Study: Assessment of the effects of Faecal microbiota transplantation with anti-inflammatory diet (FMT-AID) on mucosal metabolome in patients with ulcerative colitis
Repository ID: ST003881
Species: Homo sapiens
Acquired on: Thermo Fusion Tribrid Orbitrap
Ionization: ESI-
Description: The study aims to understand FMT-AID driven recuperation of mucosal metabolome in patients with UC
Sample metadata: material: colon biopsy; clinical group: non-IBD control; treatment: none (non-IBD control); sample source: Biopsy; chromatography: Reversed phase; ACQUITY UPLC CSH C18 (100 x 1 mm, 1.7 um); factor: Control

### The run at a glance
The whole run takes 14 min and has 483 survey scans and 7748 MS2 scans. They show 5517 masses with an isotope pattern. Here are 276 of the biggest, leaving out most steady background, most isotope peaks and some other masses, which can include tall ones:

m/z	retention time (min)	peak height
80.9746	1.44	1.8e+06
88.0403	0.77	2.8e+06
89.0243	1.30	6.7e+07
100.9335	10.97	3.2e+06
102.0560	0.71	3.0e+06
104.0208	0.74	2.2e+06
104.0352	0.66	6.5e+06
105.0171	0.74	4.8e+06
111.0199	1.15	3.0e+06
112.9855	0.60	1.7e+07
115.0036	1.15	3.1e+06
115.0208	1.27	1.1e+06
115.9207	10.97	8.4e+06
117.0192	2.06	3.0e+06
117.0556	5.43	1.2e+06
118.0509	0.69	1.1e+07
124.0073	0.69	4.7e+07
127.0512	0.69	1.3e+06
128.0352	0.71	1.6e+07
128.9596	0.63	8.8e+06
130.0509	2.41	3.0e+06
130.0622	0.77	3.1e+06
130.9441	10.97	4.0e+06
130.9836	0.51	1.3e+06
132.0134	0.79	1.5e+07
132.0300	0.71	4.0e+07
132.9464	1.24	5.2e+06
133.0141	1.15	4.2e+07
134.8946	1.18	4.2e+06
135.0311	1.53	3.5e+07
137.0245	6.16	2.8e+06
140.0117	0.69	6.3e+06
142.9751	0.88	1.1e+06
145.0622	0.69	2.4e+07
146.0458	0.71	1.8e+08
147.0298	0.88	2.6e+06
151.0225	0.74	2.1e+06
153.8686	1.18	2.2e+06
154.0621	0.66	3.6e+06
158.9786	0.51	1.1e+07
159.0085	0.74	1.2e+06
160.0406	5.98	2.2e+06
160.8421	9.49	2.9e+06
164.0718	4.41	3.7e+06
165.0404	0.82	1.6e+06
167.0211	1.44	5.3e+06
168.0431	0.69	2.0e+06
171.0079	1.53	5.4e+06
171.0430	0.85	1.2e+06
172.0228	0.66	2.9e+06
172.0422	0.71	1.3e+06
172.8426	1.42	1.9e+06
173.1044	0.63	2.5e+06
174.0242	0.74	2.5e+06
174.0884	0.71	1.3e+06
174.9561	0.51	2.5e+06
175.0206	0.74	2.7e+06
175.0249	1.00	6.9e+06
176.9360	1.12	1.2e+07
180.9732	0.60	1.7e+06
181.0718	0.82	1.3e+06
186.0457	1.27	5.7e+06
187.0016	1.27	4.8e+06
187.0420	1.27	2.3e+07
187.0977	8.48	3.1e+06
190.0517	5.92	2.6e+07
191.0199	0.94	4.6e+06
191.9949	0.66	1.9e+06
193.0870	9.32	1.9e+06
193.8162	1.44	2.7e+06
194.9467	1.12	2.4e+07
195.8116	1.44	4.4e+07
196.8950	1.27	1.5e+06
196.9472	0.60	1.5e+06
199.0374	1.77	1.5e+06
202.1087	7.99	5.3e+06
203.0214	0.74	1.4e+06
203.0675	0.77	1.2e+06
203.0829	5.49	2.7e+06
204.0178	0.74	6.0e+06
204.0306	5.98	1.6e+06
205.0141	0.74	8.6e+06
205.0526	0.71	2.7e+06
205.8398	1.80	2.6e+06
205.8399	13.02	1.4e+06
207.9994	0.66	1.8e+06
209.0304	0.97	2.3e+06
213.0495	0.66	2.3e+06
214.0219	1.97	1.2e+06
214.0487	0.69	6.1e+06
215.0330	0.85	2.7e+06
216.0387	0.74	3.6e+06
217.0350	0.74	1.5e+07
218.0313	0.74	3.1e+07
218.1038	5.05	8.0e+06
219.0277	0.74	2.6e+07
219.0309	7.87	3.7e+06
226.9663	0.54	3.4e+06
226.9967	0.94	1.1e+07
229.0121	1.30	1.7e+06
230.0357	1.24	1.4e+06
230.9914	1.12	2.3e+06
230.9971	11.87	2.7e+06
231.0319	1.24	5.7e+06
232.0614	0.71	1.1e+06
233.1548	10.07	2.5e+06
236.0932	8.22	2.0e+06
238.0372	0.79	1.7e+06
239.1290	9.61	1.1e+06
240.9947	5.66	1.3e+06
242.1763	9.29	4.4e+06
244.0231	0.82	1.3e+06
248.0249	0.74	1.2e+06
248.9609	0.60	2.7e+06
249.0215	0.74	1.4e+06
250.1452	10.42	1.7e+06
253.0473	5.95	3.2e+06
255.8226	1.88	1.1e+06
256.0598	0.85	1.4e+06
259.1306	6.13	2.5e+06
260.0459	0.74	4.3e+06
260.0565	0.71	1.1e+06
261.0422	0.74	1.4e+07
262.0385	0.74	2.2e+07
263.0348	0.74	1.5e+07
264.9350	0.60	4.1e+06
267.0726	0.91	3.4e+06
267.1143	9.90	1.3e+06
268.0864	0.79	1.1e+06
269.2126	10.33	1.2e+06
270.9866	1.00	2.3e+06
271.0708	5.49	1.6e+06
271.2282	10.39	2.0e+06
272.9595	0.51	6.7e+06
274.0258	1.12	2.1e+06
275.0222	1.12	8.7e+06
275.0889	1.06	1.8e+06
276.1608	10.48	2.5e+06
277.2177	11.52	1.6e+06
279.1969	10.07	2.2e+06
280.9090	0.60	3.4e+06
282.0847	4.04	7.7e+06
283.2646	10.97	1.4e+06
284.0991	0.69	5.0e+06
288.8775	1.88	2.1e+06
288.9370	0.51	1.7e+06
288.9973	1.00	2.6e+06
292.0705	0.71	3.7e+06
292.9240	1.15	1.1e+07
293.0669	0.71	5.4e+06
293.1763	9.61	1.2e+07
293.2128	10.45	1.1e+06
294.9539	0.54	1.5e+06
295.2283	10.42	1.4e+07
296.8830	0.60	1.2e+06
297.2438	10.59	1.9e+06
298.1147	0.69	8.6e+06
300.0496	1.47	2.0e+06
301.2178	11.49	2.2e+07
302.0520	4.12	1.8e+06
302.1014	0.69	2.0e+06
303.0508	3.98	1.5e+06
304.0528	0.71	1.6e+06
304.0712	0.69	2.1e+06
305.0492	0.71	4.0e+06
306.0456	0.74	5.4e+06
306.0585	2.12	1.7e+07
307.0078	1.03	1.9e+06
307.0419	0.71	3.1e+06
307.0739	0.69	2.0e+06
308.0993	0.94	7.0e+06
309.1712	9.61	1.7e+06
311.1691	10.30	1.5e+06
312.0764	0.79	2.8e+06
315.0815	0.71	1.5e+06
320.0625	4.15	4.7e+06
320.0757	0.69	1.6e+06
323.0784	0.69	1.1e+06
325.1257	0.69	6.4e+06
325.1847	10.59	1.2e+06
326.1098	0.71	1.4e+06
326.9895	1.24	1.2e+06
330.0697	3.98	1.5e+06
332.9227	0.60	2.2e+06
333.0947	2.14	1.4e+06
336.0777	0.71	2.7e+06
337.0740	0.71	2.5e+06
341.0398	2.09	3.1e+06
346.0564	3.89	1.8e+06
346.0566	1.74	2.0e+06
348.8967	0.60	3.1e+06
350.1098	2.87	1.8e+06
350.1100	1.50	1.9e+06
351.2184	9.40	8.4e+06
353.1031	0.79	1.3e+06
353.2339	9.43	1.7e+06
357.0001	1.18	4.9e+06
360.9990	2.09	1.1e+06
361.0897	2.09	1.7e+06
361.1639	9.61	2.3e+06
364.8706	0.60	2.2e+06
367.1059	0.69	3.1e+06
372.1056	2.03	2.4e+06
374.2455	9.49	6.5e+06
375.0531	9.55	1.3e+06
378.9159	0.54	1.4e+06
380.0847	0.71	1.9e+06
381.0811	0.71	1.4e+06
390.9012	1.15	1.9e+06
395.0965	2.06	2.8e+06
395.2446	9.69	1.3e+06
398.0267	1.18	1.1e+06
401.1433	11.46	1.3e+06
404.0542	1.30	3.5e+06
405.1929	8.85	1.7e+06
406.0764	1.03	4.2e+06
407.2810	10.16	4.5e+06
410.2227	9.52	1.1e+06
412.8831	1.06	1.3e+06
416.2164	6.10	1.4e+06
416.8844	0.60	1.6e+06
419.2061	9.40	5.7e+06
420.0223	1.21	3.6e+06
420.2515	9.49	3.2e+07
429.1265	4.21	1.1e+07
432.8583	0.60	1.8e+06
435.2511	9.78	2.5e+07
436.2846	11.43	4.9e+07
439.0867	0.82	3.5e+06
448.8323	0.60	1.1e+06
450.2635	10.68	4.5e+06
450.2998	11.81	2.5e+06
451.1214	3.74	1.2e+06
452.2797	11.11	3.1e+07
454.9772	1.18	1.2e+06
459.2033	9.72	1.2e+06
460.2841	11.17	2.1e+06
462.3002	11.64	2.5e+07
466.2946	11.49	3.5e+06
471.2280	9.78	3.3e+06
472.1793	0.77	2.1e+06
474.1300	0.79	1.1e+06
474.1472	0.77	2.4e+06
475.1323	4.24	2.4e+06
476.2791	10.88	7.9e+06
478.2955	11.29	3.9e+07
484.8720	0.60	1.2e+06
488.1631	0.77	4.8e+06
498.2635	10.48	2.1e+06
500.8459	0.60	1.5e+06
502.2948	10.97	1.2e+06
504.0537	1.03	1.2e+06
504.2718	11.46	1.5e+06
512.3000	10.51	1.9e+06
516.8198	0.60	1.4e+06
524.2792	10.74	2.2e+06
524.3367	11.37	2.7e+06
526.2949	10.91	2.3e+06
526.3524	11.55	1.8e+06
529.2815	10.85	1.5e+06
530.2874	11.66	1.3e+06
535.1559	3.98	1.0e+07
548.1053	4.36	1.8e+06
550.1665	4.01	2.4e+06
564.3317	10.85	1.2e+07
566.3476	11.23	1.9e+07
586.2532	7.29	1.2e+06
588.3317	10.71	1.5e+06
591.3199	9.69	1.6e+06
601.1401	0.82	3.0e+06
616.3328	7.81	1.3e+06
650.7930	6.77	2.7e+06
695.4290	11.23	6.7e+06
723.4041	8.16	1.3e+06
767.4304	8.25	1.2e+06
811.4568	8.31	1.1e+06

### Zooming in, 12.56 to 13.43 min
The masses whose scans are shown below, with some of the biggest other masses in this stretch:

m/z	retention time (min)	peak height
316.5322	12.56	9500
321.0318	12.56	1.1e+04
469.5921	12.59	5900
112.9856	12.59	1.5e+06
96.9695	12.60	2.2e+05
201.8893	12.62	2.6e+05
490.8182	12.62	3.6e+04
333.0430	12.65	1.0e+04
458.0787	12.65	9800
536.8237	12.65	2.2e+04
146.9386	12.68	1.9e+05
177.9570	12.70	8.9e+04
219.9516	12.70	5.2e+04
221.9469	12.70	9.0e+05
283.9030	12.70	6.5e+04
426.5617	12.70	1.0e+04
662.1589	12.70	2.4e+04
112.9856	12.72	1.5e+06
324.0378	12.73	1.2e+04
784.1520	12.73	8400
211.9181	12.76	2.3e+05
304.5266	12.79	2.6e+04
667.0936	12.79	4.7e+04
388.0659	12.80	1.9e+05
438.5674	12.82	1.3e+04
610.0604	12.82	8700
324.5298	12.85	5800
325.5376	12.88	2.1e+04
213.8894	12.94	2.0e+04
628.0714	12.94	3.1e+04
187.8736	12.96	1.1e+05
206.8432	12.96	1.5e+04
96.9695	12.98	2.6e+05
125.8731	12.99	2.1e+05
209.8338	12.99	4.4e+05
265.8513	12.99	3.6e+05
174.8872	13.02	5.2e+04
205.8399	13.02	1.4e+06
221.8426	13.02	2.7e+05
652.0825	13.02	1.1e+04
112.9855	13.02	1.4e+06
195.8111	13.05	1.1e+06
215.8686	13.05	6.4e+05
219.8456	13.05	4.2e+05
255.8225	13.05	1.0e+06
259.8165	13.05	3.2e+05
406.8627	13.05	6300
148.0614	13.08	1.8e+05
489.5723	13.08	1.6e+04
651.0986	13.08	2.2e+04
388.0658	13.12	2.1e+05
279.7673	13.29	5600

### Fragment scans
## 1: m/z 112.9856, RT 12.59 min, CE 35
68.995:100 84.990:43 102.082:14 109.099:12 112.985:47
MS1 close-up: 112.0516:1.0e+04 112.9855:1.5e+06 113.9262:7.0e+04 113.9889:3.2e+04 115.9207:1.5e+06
Ion C2F3O2-, likely [M-H]- of C2HF3O2; structure open. Likely class: Carboxylic acids and derivatives.
Annotated peaks: 68.995 CF3- loss of CO2 | 84.990 CF3O- loss of CO | 112.985 C2F3O2- (precursor)
Candidates for C2HF3O2 [M-H]-, with the chance of each: Trifluoroacetic acid, O=C(O)C(F)(F)F, p=0.41 | 2,2-difluoro-2-hydroxyacetyl fluoride, O=C(F)C(O)(F)F, p=0.19 | other, p=0.40

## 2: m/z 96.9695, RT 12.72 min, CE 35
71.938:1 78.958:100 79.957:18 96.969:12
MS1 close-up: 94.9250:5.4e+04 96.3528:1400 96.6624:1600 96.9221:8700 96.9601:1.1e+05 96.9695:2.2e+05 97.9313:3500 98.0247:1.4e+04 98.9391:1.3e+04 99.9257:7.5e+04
Composition H2O4P-; not identified further. Possibly formed in the source.
Annotated peaks: 78.958 O3P- loss of H2O | 96.969 H2O4P- (precursor)

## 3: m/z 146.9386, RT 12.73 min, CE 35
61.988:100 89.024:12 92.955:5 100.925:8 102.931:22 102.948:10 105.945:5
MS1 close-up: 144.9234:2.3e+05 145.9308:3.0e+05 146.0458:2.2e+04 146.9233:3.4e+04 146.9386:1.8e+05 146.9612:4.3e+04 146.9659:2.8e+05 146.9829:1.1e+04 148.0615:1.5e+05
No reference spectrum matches. No formula scored well. The spectrum may be mixed.

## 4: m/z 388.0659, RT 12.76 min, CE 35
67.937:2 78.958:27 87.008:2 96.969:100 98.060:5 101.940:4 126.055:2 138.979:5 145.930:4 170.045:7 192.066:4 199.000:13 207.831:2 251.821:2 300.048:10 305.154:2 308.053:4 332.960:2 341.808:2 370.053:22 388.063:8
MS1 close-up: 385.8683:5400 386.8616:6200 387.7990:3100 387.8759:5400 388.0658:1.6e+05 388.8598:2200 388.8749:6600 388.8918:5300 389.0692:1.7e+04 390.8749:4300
Composition C11H19NO12P-; not identified further. Likely class: Organooxygen compounds.
Annotated peaks: 78.958 O3P- | 96.969 H2O4P- | 98.060 C5H8NO- | 138.979 C2H4O5P- | 170.045 C7H8NO4- | 192.066 C10H10NO3- | 199.000 C4H8O7P- | 300.048 C8H15NO9P- loss of C3H4O3 | 308.053 C10H15NO8P- loss of CH4O4 | 370.053 C11H17NO11P- loss of H2O | 388.063 C11H19NO12P- (precursor)

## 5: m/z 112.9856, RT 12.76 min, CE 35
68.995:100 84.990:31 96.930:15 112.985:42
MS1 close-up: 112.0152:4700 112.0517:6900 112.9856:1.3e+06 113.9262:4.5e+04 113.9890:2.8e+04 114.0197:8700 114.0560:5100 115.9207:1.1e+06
Ion C2F3O2-, likely [M-H]- of C2HF3O2; structure open. Likely class: Carboxylic acids and derivatives.
Annotated peaks: 68.995 CF3- loss of CO2 | 84.990 CF3O- loss of CO | 112.985 C2F3O2- (precursor)
Candidates for C2HF3O2 [M-H]-, with the chance of each: Trifluoroacetic acid, O=C(O)C(F)(F)F, p=0.43 | 2,2-difluoro-2-hydroxyacetyl fluoride, O=C(F)C(O)(F)F, p=0.20 | other, p=0.37

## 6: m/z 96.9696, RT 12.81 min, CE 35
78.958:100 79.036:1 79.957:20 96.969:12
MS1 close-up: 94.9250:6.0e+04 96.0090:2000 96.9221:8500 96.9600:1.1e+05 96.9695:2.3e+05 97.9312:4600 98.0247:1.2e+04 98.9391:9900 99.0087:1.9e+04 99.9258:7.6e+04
Composition H2O4P-; not identified further. Possibly formed in the source.
Annotated peaks: 78.958 O3P- loss of H2O | 96.969 H2O4P- (precursor)

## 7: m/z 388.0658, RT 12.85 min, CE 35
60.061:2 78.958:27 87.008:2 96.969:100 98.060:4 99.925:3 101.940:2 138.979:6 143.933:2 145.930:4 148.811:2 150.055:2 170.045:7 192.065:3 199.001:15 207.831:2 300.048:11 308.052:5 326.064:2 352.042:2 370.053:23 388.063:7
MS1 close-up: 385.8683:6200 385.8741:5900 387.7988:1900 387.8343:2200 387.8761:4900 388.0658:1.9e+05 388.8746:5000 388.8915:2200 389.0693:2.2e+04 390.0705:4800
Composition C11H19NO12P-; not identified further. Likely class: Organooxygen compounds.
Annotated peaks: 78.958 O3P- | 96.969 H2O4P- | 138.979 C2H4O5P- | 170.045 C7H8NO4- | 199.001 C4H8O7P- | 300.048 C8H15NO9P- loss of C3H4O3 | 308.052 C10H15NO8P- loss of CH4O4 | 370.053 C11H17NO11P- loss of H2O | 388.063 C11H19NO12P- (precursor)

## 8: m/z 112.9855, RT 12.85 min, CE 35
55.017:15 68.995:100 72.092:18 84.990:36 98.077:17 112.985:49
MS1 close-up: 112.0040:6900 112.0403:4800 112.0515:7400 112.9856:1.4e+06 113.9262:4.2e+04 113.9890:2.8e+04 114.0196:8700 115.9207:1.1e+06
Ion C2F3O2-, likely [M-H]- of C2HF3O2; structure open. Likely class: Carboxylic acids and derivatives.
Annotated peaks: 68.995 CF3- loss of CO2 | 84.990 CF3O- loss of CO | 112.985 C2F3O2- (precursor)
Candidates for C2HF3O2 [M-H]-, with the chance of each: Trifluoroacetic acid, O=C(O)C(F)(F)F, p=0.42 | 2,2-difluoro-2-hydroxyacetyl fluoride, O=C(F)C(O)(F)F, p=0.19 | other, p=0.39

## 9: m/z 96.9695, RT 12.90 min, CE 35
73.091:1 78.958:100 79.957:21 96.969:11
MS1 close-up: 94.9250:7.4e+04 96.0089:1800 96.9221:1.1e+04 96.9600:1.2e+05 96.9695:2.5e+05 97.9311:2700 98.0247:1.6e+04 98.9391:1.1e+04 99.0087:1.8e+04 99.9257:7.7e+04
Composition H2O4P-; not identified further. Possibly formed in the source.
Annotated peaks: 78.958 O3P- loss of H2O | 96.969 H2O4P- (precursor)

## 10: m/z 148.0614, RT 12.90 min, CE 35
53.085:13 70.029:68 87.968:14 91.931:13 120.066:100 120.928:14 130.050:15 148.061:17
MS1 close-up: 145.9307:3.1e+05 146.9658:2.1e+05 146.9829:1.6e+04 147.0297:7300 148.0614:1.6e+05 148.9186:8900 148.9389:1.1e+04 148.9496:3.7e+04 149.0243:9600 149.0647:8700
Best ion formula, uncertain: C5H10NO4-.
Annotated peaks: 70.029 C3H4NO- loss of C2H6O3 | 120.066 C4H10NO3- loss of CO | 130.050 C5H8NO3- loss of H2O | 148.061 C5H10NO4- (precursor)
Candidates for C5H11NO4 [M-H]-, with the chance of each: N-[1,3-dihydroxy-2-(hydroxymethyl)propan-2-yl]formamide, O=CNC(CO)(CO)CO, p=0.24 | N-(2,3,4-trihydroxybutyl)formamide, O=CNCC(O)C(O)CO, p=0.10 | N-(1,3,4-trihydroxybutan-2-yl)formamide, O=CNC(CO)C(O)CO, p=0.04 | other, p=0.62

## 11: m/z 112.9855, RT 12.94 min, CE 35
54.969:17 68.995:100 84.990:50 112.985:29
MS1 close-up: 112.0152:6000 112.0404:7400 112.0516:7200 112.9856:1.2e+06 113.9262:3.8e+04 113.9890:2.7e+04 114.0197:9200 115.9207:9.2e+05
Ion C2F3O2-, likely [M-H]- of C2HF3O2; structure open. Likely class: Carboxylic acids and derivatives.
Annotated peaks: 68.995 CF3- loss of CO2 | 84.990 CF3O- loss of CO | 112.985 C2F3O2- (precursor)
Candidates for C2HF3O2 [M-H]-, with the chance of each: Trifluoroacetic acid, O=C(O)C(F)(F)F, p=0.41 | 2,2-difluoro-2-hydroxyacetyl fluoride, O=C(F)C(O)(F)F, p=0.11 | other, p=0.48

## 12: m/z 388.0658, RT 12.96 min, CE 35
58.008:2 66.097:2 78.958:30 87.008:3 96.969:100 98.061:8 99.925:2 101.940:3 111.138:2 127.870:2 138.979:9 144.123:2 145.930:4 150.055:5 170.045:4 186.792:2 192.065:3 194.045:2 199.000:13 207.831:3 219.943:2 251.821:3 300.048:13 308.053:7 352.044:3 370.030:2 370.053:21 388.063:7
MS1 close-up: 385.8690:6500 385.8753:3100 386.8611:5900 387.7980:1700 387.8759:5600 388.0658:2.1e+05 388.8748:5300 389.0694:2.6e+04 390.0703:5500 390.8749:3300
Tentatively 5-N-Acetyl-9-O-phospho-neuraminic acid, CC(=O)NC1C(O)CC(O)(C(=O)O)OC1C(O)C(O)COP(=O)(O)O (C11H20NO12P, [M-H]-). Likely class: Organooxygen compounds.
Annotated peaks: 78.958 O3P- | 96.969 H2O4P- | 98.061 C5H8NO- | 138.979 C2H4O5P- | 150.055 C8H8NO2- | 199.000 C4H8O7P- | 308.053 C10H15NO8P- loss of CH4O4 | 370.053 C11H17NO11P- loss of H2O | 388.063 C11H19NO12P- (precursor)
Candidates for C11H20NO12P [M-H]-, with the chance of each: 5-N-Acetyl-9-O-phospho-neuraminic acid, CC(=O)NC1C(O)CC(O)(C(=O)O)OC1C(O)C(O)COP(=O)(O)O, p=0.68 | CC(=O)NC(C(O)CC(=O)C(=O)O)C(O)C(O)C(O)COP(=O)(O)O, p=0.14 | other, p=0.18

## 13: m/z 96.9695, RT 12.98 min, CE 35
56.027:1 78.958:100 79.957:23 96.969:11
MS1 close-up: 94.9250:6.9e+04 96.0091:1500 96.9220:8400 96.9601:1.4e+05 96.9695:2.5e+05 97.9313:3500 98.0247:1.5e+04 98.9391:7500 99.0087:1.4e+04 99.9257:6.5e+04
Composition H2O4P-; not identified further. Possibly formed in the source.
Annotated peaks: 78.958 O3P- loss of H2O | 96.969 H2O4P- (precursor)

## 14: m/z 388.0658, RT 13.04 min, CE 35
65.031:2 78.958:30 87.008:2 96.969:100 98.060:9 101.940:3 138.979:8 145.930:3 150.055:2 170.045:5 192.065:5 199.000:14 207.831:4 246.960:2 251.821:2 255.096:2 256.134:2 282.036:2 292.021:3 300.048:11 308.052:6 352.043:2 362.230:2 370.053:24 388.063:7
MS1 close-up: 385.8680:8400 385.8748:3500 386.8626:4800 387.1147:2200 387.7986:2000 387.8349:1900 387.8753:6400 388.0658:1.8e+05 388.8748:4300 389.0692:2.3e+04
Composition C11H19NO12P-; not identified further. Likely class: Organooxygen compounds.
Annotated peaks: 78.958 O3P- | 96.969 H2O4P- | 98.060 C5H8NO- | 138.979 C2H4O5P- | 170.045 C7H8NO4- | 192.065 C10H10NO3- | 199.000 C4H8O7P- | 300.048 C8H15NO9P- loss of C3H4O3 | 308.052 C10H15NO8P- loss of CH4O4 | 370.053 C11H17NO11P- loss of H2O | 388.063 C11H19NO12P- (precursor)

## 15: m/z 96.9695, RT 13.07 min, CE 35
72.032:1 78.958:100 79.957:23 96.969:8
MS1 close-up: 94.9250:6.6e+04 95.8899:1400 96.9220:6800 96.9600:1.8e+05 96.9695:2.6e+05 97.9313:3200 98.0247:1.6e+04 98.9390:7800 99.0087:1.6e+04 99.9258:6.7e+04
Composition H2O4P-; not identified further. Possibly formed in the source.
Annotated peaks: 78.958 O3P- loss of H2O | 96.969 H2O4P- (precursor)

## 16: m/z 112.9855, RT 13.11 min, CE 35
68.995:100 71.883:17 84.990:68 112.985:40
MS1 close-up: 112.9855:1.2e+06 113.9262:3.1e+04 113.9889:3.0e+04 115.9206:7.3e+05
Ion C2F3O2-, likely [M-H]- of C2HF3O2; structure open.
Annotated peaks: 68.995 CF3- loss of CO2 | 84.990 CF3O- loss of CO | 112.985 C2F3O2- (precursor)
Candidates for C2HF3O2 [M-H]-, with the chance of each: Trifluoroacetic acid, O=C(O)C(F)(F)F, p=0.46 | other, p=0.54

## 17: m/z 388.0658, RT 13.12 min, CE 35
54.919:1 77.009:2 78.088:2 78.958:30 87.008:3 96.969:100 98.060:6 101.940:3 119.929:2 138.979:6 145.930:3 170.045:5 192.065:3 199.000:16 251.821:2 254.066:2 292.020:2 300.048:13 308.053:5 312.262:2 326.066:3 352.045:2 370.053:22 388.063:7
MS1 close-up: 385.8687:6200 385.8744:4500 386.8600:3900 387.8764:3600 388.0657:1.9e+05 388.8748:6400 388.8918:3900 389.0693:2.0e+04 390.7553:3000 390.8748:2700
Composition C11H19NO12P-; not identified further. Likely class: Organooxygen compounds.
Annotated peaks: 78.958 O3P- | 96.969 H2O4P- | 98.060 C5H8NO- | 138.979 C2H4O5P- | 170.045 C7H8NO4- | 199.000 C4H8O7P- | 300.048 C8H15NO9P- loss of C3H4O3 | 308.053 C10H15NO8P- loss of CH4O4 | 370.053 C11H17NO11P- loss of H2O | 388.063 C11H19NO12P- (precursor)

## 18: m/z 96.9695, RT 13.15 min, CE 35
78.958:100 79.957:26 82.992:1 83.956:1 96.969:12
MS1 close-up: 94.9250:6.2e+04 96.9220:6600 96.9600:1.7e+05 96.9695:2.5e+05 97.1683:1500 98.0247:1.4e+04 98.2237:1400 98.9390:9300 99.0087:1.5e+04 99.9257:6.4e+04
Composition H2O4P-; not identified further. Possibly formed in the source.
Annotated peaks: 78.958 O3P- loss of H2O | 96.969 H2O4P- (precursor)

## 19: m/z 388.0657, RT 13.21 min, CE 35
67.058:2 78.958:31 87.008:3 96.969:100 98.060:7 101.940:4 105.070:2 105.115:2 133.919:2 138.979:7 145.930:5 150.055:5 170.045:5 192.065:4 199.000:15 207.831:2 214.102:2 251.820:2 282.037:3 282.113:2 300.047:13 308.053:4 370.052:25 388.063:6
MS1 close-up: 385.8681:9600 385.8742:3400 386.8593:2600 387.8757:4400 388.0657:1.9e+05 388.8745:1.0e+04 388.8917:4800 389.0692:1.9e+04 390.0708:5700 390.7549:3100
Composition C11H19NO12P-; not identified further. Likely class: Organooxygen compounds.
Annotated peaks: 78.958 O3P- | 96.969 H2O4P- | 98.060 C5H8NO- | 138.979 C2H4O5P- | 150.055 C8H8NO2- | 170.045 C7H8NO4- | 192.065 C10H10NO3- | 199.000 C4H8O7P- | 300.047 C8H15NO9P- loss of C3H4O3 | 370.052 C11H17NO11P- loss of H2O | 388.063 C11H19NO12P- (precursor)

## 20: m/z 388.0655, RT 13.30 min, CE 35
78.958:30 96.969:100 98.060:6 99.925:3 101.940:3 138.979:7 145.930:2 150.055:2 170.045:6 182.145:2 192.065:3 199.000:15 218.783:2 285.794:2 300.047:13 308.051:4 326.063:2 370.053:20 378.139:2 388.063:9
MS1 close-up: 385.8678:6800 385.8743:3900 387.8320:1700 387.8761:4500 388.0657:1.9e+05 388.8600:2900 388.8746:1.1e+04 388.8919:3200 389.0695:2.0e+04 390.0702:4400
Composition C11H19NO12P-; not identified further. Likely class: Organooxygen compounds.
Annotated peaks: 78.958 O3P- | 96.969 H2O4P- | 98.060 C5H8NO- | 138.979 C2H4O5P- | 170.045 C7H8NO4- | 199.000 C4H8O7P- | 300.047 C8H15NO9P- loss of C3H4O3 | 370.053 C11H17NO11P- loss of H2O | 388.063 C11H19NO12P- (precursor)

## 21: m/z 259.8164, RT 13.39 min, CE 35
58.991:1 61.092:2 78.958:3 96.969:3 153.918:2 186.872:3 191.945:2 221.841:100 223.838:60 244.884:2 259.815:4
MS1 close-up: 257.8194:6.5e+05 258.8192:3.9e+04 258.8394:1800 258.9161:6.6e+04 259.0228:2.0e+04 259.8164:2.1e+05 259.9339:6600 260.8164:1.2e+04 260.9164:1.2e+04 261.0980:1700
Likely inorganic or metal-containing ion.

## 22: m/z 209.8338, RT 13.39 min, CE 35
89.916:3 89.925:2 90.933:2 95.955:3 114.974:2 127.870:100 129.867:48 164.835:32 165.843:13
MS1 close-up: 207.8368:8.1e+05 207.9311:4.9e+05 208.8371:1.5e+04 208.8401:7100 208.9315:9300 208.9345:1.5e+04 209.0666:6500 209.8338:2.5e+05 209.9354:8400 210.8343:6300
Likely inorganic or metal-containing ion.

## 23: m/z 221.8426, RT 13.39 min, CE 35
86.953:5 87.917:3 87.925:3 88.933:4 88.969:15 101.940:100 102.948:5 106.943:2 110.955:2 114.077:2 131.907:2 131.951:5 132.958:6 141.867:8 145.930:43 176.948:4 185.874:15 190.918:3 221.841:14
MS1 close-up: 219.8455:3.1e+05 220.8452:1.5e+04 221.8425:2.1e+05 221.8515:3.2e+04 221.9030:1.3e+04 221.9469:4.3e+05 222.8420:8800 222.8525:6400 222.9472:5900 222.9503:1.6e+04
Likely inorganic or metal-containing ion. The spectrum may be mixed.

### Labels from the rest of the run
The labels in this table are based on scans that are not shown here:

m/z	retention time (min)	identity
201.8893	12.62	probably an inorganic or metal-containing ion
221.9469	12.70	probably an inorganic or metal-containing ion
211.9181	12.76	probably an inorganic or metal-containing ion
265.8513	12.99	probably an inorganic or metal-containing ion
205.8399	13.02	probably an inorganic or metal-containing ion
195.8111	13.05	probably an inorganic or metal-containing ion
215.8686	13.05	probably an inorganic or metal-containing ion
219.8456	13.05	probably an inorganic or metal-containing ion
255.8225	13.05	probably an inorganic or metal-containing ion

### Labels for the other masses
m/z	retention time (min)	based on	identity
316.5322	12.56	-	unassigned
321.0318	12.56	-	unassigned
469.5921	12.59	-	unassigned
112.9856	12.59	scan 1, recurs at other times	probably C2HF3O2 [M-H]- (perhaps background, or a peak's tail)
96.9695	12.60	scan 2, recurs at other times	probably H2O4P- (perhaps background, or a peak's tail)
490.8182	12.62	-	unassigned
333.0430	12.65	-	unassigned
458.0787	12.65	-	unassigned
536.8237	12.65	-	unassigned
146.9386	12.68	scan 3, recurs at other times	unassigned (perhaps background, or a peak's tail)
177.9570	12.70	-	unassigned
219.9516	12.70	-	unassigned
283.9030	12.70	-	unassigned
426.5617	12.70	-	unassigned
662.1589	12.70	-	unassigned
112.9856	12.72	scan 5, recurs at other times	probably C2HF3O2 [M-H]- (perhaps background, or a peak's tail)
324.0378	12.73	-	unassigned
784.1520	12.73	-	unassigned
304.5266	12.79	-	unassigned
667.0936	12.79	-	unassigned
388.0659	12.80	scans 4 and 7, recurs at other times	C11H19NO12P- (perhaps background, or a peak's tail)
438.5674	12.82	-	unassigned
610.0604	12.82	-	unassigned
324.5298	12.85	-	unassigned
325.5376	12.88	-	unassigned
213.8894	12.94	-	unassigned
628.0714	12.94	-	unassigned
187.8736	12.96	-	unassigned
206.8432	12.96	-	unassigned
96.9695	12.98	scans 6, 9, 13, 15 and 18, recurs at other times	probably H2O4P- (perhaps background, or a peak's tail)
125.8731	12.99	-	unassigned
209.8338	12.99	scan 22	probably an inorganic or metal-containing ion
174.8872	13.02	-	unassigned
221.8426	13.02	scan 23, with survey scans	probably an isotope peak of 219.8456
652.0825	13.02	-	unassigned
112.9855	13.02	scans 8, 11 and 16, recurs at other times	probably C2HF3O2 [M-H]- (perhaps background, or a peak's tail)
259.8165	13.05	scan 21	probably an inorganic or metal-containing ion
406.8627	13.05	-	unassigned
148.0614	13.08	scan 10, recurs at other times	tentatively C5H10NO4- (perhaps background, or a peak's tail)
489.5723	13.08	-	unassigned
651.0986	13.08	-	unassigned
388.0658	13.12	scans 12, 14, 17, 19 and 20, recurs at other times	tentatively 5-N-Acetyl-9-O-phospho-neuraminic acid, C11H20NO12P [M-H]- (perhaps background, or a peak's tail)
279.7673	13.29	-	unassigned